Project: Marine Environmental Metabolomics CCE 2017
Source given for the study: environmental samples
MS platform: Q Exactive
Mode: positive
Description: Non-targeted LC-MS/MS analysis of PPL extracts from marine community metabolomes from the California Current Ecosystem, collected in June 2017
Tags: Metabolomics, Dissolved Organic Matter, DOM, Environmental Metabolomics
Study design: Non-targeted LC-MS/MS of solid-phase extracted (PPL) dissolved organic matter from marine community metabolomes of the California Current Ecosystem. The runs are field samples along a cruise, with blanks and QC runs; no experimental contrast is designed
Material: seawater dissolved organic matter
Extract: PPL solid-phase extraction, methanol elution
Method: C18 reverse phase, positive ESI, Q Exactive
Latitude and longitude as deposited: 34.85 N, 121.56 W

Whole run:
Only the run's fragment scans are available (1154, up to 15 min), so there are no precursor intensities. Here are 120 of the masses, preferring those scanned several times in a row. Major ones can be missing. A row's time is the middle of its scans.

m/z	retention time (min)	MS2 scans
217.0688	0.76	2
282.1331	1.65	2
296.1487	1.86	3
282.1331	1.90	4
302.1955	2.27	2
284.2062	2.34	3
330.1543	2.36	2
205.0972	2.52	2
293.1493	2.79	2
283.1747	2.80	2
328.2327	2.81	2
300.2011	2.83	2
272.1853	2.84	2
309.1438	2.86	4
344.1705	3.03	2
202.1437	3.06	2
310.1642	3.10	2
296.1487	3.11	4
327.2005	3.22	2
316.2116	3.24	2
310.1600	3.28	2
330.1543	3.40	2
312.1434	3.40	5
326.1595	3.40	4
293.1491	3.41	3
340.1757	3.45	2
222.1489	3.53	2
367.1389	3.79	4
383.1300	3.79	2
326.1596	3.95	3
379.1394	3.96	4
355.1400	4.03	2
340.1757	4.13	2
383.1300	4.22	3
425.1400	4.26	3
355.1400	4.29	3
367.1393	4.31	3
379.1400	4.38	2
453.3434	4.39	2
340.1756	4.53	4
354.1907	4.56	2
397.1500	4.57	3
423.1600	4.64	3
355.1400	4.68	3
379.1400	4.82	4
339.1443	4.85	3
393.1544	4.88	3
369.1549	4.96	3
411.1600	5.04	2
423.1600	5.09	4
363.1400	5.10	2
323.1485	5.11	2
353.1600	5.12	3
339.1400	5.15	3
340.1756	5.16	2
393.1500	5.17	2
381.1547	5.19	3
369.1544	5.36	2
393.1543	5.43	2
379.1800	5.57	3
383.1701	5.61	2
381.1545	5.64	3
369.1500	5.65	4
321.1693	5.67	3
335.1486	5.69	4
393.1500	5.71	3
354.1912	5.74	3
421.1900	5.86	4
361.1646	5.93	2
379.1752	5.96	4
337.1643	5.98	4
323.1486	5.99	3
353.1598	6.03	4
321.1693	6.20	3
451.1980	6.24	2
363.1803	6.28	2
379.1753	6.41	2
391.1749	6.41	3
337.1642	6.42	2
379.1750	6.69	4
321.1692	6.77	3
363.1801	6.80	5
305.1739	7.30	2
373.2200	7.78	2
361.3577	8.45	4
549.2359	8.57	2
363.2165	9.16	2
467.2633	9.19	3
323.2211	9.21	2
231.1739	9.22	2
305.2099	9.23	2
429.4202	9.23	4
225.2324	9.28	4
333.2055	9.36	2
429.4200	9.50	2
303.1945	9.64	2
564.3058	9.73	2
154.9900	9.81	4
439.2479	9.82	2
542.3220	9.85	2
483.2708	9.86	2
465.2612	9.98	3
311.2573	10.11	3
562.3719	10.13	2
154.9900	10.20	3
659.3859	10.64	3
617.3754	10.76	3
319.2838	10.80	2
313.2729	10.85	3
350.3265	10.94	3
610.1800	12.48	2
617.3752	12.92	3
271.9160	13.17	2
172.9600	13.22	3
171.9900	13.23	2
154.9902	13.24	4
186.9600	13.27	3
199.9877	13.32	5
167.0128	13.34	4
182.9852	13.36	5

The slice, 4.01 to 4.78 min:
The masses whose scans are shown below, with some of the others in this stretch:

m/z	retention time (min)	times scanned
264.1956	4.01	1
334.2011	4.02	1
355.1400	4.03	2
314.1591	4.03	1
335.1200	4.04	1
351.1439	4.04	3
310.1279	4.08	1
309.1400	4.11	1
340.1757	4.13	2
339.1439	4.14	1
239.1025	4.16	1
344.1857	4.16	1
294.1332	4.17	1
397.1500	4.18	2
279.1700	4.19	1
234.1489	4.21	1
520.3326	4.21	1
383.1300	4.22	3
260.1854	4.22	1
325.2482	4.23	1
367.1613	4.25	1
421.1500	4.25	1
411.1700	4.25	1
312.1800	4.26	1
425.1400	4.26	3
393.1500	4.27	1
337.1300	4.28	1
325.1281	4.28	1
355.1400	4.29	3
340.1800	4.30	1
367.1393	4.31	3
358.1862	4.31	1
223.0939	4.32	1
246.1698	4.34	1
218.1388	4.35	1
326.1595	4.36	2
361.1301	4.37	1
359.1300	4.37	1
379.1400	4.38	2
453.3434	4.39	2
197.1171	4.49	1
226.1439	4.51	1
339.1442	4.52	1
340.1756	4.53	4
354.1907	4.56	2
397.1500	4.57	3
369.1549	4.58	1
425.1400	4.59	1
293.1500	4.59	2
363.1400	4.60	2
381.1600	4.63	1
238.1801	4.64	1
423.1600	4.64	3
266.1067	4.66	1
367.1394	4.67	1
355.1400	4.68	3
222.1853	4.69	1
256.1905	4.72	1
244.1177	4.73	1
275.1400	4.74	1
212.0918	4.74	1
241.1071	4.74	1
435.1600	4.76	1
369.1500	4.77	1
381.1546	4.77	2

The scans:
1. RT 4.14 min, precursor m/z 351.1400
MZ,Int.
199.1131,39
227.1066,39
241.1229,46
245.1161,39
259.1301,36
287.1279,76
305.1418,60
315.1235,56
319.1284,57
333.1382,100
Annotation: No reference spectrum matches. Formula: undetermined.

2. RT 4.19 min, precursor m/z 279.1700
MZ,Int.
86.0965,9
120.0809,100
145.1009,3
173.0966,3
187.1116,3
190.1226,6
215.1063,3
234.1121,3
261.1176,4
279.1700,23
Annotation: Tentatively H-Phe-Leu-OH, CC(C)CC(NC(=O)C(N)Cc1ccccc1)C(=O)O or a related isomer (C15H22N2O3, [M+H]+). (p = 0.52). Class: Carboxylic acids and derivatives.
Fragment ions:
  279.1700: precursor
  190.1226: C12H16NO+ (loss of C3H7NO2)
  120.0809: C8H10N+
  86.0965: C5H12N+

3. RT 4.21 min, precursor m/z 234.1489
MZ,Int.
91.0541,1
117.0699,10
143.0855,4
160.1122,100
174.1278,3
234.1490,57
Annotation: The ion is C14H20NO2+. (p = 1.00).
Fragment ions:
  234.1490: precursor
  160.1122: C11H14N+ (loss of C3H6O2)
  117.0699: C9H9+

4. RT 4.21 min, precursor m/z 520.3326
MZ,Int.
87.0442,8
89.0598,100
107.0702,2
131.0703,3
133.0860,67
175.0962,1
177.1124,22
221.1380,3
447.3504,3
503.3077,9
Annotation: [M+NH4]+ of undecaethylene glycol (C22H46O12); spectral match. OCCOCCOCCOCCOCCOCCOCCOCCOCCOCCOCCO Regioisomers cannot be ruled out by MS2. Class: Organic oxygen compounds > Organooxygen compounds.
Fragment ions:
  503.3077: C22H47O12+ (loss of NH3)
  221.1380: C10H21O5+
  177.1124: C8H17O4+
  175.0962: C8H15O4+
  133.0860: C6H13O3+
  131.0703: C6H11O3+
  89.0598: C4H9O2+
  87.0442: C4H7O2+

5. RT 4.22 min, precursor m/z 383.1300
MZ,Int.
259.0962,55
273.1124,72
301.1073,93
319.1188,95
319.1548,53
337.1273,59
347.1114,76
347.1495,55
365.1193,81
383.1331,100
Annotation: Reads as calcium adduct ion (CaC18H28O4Cl+). (p = 0.62)

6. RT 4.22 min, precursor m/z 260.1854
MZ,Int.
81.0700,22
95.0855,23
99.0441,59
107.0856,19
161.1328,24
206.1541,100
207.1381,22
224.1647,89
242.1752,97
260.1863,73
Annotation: The ion is C13H26NO4+. (p = 0.99).
Fragment ions:
  260.1863: precursor
  242.1752: C13H24NO3+ (loss of H2O)
  224.1647: C13H22NO2+ (loss of 2 H2O)
  207.1381: C13H19O2+ (loss of 2 H2O + NH3)
  206.1541: C13H20NO+ (loss of 3 H2O)
  161.1328: C12H17+
  107.0856: C8H11+
  99.0441: C5H7O2+
  95.0855: C7H11+
  81.0700: C6H9+

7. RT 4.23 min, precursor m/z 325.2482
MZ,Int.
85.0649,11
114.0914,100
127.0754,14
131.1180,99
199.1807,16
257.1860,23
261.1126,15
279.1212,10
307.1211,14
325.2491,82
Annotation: The ion is C18H33N2O3+. (p = 1.00).
Fragment ions:
  325.2491: precursor
  257.1860: C13H25N2O3+ (loss of C5H8)
  199.1807: C11H23N2O+
  131.1180: C6H15N2O+
  127.0754: C7H11O2+
  114.0914: C6H12NO+
  85.0649: C5H9O+

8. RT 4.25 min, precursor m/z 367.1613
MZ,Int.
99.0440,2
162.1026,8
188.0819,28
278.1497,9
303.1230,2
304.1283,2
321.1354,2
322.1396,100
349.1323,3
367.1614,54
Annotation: Tentative composition C16H23N4O6+. (p = 0.76).
Fragment ions:
  367.1614: precursor
  322.1396: C15H20N3O5+ (loss of CH3NO)
  278.1497: C14H20N3O3+ (loss of C2H3NO3)
  188.0819: C10H10N3O+
  162.1026: C9H12N3+

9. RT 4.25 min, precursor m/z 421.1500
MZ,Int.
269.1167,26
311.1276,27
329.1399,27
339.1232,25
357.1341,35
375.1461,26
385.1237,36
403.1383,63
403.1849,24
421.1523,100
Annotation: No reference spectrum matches. Formula: undetermined. Losses from the precursor: CH2O2 to 375.1461, CH2O2 + H2O to 357.1341.

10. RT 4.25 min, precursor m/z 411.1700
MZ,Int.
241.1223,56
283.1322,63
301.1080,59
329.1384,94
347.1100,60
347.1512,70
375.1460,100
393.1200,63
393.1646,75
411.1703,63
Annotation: Likely metal adduct ion. A better scan would help confirm this. (p = 0.69)

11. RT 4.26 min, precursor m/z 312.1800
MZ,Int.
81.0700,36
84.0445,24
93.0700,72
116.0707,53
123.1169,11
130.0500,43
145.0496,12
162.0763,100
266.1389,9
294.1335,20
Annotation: Tentative composition C16H26NO5+. A better scan would help confirm this. (p = 0.74).
Fragment ions:
  266.1389: C14H20NO4+ (loss of C2H6O)
  162.0763: C6H12NO4+
  145.0496: C6H9O4+
  130.0500: C5H8NO3+
  123.1169: C9H15+
  116.0707: C5H10NO2+
  93.0700: C7H9+
  84.0445: C4H6NO+
  81.0700: C6H9+
Chance of each structure for C16H25NO5 [M+H]+:
  0.07 COC(=O)C1ON2OC(OC)C34CCCCC3C2(C)C1CC4
  0.03 COC(=O)CC1C(C(C)=CCC=C(C)CO)CNC1C(=O)O (in silico)
  0.90 something else

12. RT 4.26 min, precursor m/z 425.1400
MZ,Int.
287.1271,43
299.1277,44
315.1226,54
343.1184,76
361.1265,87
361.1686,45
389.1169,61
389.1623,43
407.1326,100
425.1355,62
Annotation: Reads as calcium adduct ion (CaC15H31NO8S+). A better scan would help confirm this. (p = 0.68)

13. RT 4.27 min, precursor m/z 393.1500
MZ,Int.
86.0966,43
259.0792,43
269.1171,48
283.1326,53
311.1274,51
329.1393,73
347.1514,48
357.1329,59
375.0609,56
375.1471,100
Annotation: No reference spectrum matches. Formula: undetermined. Low-mass fragments fit 86.0966 C5H12N+. Commonly read as 86.0966 (leucine or isoleucine immonium), though other structures fit.

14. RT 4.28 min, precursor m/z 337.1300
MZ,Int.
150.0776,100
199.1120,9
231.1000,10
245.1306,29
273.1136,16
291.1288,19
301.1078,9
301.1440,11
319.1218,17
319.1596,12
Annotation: Reads as calcium adduct ion (CaC14H26O5Na+). (p = 0.58)

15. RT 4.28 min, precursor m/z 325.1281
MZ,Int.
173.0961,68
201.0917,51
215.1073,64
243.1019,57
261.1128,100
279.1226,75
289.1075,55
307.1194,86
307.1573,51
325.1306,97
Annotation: C16H21O7+; most likely C16H20O7 as [M+H]+. No structure assigned. (p = 0.85).
Fragment ions:
  325.1306: precursor
  289.1075: C16H17O5+ (loss of 2 H2O)
  279.1226: C15H19O5+ (loss of CH2O2)
  261.1128: C15H17O4+ (loss of CH2O2 + H2O)
  243.1019: C15H15O3+
  215.1073: C14H15O2+
  201.0917: C13H13O2+
  173.0961: C12H13O+

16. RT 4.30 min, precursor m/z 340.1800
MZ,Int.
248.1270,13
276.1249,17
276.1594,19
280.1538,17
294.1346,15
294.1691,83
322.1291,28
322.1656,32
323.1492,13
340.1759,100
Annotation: Reads as calcium adduct ion (CaC16H30NO4+). (p = 0.51)

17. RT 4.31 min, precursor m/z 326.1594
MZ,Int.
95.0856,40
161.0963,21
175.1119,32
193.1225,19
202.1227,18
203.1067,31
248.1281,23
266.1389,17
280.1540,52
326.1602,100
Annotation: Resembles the [M+H]+ spectrum of 3-Pyrrolidineacetic acid, 2-carboxy-4-[(1Z,3E,5R)-5-carboxy-1-methyl-1,3-hexadien-1-yl]-, (2S,3S,4S)- (CC(=CC=CC(C)C(=O)O)C1CNC(C(=O)O)C1CC(=O)O, m/z 312.1442); the precursor differs by +CH2. (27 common, 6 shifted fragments) That gives C16H23NO6 ([M+H]+). Probably one more CH2 (methylated form or homolog); the site is not known. The formula is firmer than the structure.
Fragment ions:
  326.1602: precursor
  280.1540: C15H22NO4+ (loss of CH2O2)
  266.1389: C14H20NO4+ (loss of C2H4O2)
  248.1281: C14H18NO3+ (loss of C2H6O3)
  203.1067: C13H15O2+
  202.1227: C13H16NO+
  193.1225: C12H17O2+
  175.1119: C12H15O+
  161.0963: C11H13O+
  95.0856: C7H11+

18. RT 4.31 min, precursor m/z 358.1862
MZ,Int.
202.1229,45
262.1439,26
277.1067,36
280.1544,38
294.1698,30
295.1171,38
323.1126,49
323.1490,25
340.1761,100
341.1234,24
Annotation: The ion is C17H28NO7+. Another ion of the same compound would help confirm this. (p = 0.91).
Fragment ions:
  340.1761: C17H26NO6+ (loss of H2O)
  323.1490: C17H23O6+ (loss of H2O + NH3)
  295.1171: C15H19O6+
  294.1698: C16H24NO4+ (loss of CH2O2 + H2O)
  280.1544: C15H22NO4+ (loss of C2H6O3)
  277.1067: C15H17O5+
  262.1439: C15H20NO3+

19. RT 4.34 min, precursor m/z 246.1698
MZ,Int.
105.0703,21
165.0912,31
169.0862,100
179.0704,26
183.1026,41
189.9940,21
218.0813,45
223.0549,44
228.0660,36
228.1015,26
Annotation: Tentative composition C12H24NO4+.

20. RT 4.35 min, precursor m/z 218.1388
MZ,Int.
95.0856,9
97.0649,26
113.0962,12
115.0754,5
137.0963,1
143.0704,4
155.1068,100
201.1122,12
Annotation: The ion is C10H20NO4+. (p = 1.00).
Fragment ions:
  201.1122: C10H17O4+ (loss of NH3)
  155.1068: C9H15O2+ (loss of CH5NO2)
  143.0704: C7H11O3+ (loss of C3H9NO)
  115.0754: C6H11O2+
  113.0962: C7H13O+
  97.0649: C6H9O+
  95.0856: C7H11+

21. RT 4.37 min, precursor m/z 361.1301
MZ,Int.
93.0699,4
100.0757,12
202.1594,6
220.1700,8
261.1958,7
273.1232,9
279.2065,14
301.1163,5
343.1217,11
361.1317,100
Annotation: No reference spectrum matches. Formula: undetermined. Low-mass fragments fit 100.0757 C5H10NO+, 93.0699 C7H9+.

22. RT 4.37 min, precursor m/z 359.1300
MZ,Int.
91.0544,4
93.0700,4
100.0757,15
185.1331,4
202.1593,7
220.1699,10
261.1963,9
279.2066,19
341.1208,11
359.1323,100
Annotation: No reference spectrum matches. Formula: undetermined. Losses from the precursor: H2O to 341.1208. Low-mass fragments fit 100.0757 C5H10NO+, 93.0700 C7H9+, 91.0544 C7H7+. Commonly read as 91.0544 (benzyl or tropylium), though other structures fit.

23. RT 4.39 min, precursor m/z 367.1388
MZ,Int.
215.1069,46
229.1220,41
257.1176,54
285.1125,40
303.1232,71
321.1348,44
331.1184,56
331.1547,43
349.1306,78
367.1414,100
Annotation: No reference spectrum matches. Formula: undetermined. Losses from the precursor: 2 H2O to 331.1184, CH2O2 to 321.1348, CH2O2 + H2O to 303.1232.

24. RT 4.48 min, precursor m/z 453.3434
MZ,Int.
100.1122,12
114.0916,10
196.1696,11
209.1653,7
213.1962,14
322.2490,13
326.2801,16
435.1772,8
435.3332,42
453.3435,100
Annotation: C24H45N4O4+; most likely C24H44N4O4 as [M+H]+. No structure assigned. (p = 0.95). Class: Lactams.
Fragment ions:
  453.3435: precursor
  435.3332: C24H43N4O3+ (loss of H2O)
  326.2801: C18H36N3O2+
  322.2490: C18H32N3O2+
  213.1962: C12H25N2O+
  209.1653: C12H21N2O+
  196.1696: C12H22NO+
  114.0916: C6H12NO+
  100.1122: C6H14N+

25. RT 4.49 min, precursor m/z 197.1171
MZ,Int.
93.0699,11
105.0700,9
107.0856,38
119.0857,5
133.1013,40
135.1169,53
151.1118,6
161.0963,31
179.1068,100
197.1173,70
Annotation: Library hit: Loliolide; C11H16O3; [M+H]+; CC1(C)CC(O)CC2(C)OC(=O)C=C12. Compound class: Benzofurans.
Fragment ions:
  197.1173: precursor
  179.1068: C11H15O2+ (loss of H2O)
  161.0963: C11H13O+ (loss of 2 H2O)
  151.1118: C10H15O+ (loss of CH2O2)
  135.1169: C10H15+ (loss of CH2O3)
  133.1013: C10H13+ (loss of CH2O2 + H2O)
  119.0857: C9H11+ (loss of C2H6O3)
  107.0856: C8H11+ (loss of C3H6O3)
  105.0700: C8H9+ (loss of C3H8O3)
  93.0699: C7H9+

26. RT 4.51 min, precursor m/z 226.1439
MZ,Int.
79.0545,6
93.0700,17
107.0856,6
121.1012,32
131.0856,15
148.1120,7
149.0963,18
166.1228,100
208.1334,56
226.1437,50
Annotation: The ion is C12H20NO3+. (p = 0.99).
Fragment ions:
  226.1437: precursor
  208.1334: C12H18NO2+ (loss of H2O)
  166.1228: C10H16NO+ (loss of C2H4O2)
  149.0963: C10H13O+ (loss of C2H7NO2)
  148.1120: C10H14N+ (loss of C2H6O3)
  131.0856: C10H11+
  121.1012: C9H13+
  107.0856: C8H11+
  93.0700: C7H9+
  79.0545: C6H7+

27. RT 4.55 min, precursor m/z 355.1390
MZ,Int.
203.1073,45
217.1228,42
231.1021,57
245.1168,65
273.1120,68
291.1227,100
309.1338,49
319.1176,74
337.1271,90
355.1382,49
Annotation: C17H23O8+; most likely C17H22O8 as [M+H]+. No structure assigned. (p = 0.94).
Fragment ions:
  355.1382: precursor
  337.1271: C17H21O7+ (loss of H2O)
  319.1176: C17H19O6+ (loss of 2 H2O)
  309.1338: C16H21O6+ (loss of CH2O2)
  291.1227: C16H19O5+ (loss of CH2O2 + H2O)
  273.1120: C16H17O4+
  245.1168: C15H17O3+
  231.1021: C14H15O3+
  217.1228: C14H17O2+
  203.1073: C13H15O2+

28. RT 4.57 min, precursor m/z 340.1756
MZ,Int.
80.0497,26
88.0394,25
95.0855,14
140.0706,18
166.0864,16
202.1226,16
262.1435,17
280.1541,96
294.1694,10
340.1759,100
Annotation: C17H26NO6+; most likely C17H25NO6 as [M+H]+. No structure assigned. (p = 0.89). Class: Carboxylic acids and derivatives.
Fragment ions:
  340.1759: precursor
  294.1694: C16H24NO4+ (loss of CH2O2)
  280.1541: C15H22NO4+ (loss of C2H4O2)
  262.1435: C15H20NO3+ (loss of C2H6O3)
  202.1226: C13H16NO+
  166.0864: C9H12NO2+
  140.0706: C7H10NO2+
  95.0855: C7H11+
  88.0394: C3H6NO2+
  80.0497: C5H6N+

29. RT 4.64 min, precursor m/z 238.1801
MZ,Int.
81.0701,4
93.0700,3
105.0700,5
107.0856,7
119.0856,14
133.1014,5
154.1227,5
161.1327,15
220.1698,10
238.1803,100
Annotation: The ion is C14H24NO2+. (p = 0.98).
Fragment ions:
  238.1803: precursor
  220.1698: C14H22NO+ (loss of H2O)
  161.1327: C12H17+ (loss of C2H7NO2)
  154.1227: C9H16NO+ (loss of C5H8O)
  133.1014: C10H13+
  119.0856: C9H11+
  107.0856: C8H11+
  105.0700: C8H9+
  93.0700: C7H9+
  81.0701: C6H9+

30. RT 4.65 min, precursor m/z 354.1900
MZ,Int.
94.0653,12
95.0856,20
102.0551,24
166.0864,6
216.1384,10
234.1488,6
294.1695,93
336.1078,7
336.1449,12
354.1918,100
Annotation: The ion is C18H28NO6+. (p = 0.99).
Fragment ions:
  354.1918: precursor
  294.1695: C16H24NO4+ (loss of C2H4O2)
  234.1488: C14H20NO2+
  216.1384: C14H18NO+
  166.0864: C9H12NO2+
  102.0551: C4H8NO2+
  95.0856: C7H11+
  94.0653: C6H8N+

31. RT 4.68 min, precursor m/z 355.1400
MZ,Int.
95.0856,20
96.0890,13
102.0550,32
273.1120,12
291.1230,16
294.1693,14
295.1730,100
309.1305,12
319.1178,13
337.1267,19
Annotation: Tentative composition C17H23O8+. A better scan would help confirm this.

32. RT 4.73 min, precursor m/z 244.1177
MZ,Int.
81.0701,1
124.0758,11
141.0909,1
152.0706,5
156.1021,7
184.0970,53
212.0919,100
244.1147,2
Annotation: C11H18NO5+; most likely C11H17NO5 as [M+H]+. No structure assigned. (p = 0.97). Class: Carboxylic acids and derivatives.
Fragment ions:
  212.0919: C10H14NO4+ (loss of CH4O)
  184.0970: C9H14NO3+ (loss of C2H4O2)
  156.1021: C8H14NO2+ (loss of C3H4O3)
  152.0706: C8H10NO2+ (loss of C3H8O3)
  124.0758: C7H10NO+

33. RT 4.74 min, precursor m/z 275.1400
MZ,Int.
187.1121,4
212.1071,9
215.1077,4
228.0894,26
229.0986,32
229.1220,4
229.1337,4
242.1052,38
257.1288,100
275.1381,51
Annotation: C15H19N2O3+; most likely C15H18N2O3 as [M+H]+. No structure assigned. (p = 0.92).
Fragment ions:
  275.1381: precursor
  257.1288: C15H17N2O2+ (loss of H2O)
  242.1052: C14H14N2O2+•
  229.1337: C14H17N2O+ (loss of CH2O2)
  228.0894: C13H12N2O2+•
  215.1077: C14H15O2+ (loss of CH4N2O)
  212.1071: C14H14NO+ (loss of CH5NO2)
  187.1121: C13H15O+ (loss of C2H4N2O2)

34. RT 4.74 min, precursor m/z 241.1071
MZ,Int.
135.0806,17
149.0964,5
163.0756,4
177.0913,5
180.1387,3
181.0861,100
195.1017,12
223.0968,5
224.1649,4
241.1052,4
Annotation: C12H17O5+; most likely C12H16O5 as [M+H]+. No structure assigned. (p = 0.92).
Fragment ions:
  241.1052: precursor
  223.0968: C12H15O4+ (loss of H2O)
  195.1017: C11H15O3+ (loss of CH2O2)
  181.0861: C10H13O3+ (loss of C2H4O2)
  177.0913: C11H13O2+ (loss of CH2O2 + H2O)
  149.0964: C10H13O+ (loss of C2H4O4)
  135.0806: C9H11O+

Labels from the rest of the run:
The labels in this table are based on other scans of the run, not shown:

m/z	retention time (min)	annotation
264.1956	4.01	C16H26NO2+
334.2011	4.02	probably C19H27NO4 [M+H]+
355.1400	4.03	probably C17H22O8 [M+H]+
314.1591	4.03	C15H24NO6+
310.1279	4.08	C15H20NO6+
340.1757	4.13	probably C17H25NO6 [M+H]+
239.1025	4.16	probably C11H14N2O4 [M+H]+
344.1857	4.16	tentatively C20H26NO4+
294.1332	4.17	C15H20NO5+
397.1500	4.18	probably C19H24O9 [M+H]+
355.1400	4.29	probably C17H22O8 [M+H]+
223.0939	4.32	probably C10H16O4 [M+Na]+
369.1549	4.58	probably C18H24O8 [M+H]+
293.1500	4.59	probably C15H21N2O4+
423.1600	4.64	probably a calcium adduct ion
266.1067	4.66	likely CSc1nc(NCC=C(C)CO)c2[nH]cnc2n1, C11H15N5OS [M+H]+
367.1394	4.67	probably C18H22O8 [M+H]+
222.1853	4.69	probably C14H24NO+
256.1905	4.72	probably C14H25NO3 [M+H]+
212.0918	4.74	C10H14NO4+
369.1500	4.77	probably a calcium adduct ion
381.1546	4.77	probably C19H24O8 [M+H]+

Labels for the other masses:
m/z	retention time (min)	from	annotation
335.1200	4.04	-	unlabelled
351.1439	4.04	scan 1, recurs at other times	unlabelled (perhaps background, or a peak's tail)
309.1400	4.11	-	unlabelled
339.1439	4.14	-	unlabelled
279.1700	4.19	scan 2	tentatively H-Phe-Leu-OH or an isomer, C15H22N2O3 [M+H]+
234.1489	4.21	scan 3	C14H20NO2+
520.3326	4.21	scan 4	putatively undecaethylene glycol, C22H46O12 [M+NH4]+, usually a lab contaminant
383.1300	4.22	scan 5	probably a calcium adduct ion
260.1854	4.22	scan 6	C13H26NO4+
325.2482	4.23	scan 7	C18H33N2O3+
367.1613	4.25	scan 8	tentatively C16H23N4O6+
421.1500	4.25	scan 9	unlabelled
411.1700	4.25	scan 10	probably a metal adduct ion
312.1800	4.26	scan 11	tentatively C16H26NO5+
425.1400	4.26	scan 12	probably a calcium adduct ion
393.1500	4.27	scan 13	unlabelled
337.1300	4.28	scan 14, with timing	probably [M+H-H2O]+ of the molecule that gives 355.1400 (C17H22O8)
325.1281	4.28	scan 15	probably C16H20O7 [M+H]+
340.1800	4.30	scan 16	probably a calcium adduct ion
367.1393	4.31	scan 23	unlabelled
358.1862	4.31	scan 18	probably C17H28NO7+
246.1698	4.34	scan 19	tentatively C12H24NO4+
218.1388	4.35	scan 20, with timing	probably [M+NH4]+ of the molecule that gives 223.0939 (C10H16O4)
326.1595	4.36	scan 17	probably C16H23NO6 [M+H]+
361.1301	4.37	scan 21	unlabelled
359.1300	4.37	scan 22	unlabelled
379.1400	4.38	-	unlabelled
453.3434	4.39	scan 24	probably C24H44N4O4 [M+H]+
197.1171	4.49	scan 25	putatively Loliolide, C11H16O3 [M+H]+
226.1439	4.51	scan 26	C12H20NO3+
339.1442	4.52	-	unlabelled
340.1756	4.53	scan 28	probably C17H25NO6 [M+H]+
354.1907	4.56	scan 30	C18H28NO6+
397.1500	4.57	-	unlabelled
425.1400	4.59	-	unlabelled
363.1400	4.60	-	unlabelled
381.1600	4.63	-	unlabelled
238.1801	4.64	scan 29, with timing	probably [M+H-H2O]+ of the molecule that gives 256.1905 (C14H25NO3)
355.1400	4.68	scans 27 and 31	probably C17H22O8 [M+H]+
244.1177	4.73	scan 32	probably C11H17NO5 [M+H]+
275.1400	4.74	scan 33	probably C15H18N2O3 [M+H]+
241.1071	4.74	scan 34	probably C12H16O5 [M+H]+
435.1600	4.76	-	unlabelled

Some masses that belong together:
- At 4.29 min, 2 masses probably come from one molecule, C17H22O8: 355.1400 [M+H]+ and 337.1300 [M+H-H2O]+.
- At 4.32 min, 2 masses probably come from one molecule, C10H16O4: 223.0939 [M+Na]+ and 218.1388 [M+NH4]+.
- At 4.72 min, 2 masses probably come from one molecule, C14H25NO3: 256.1905 [M+H]+ and 238.1801 [M+H-H2O]+.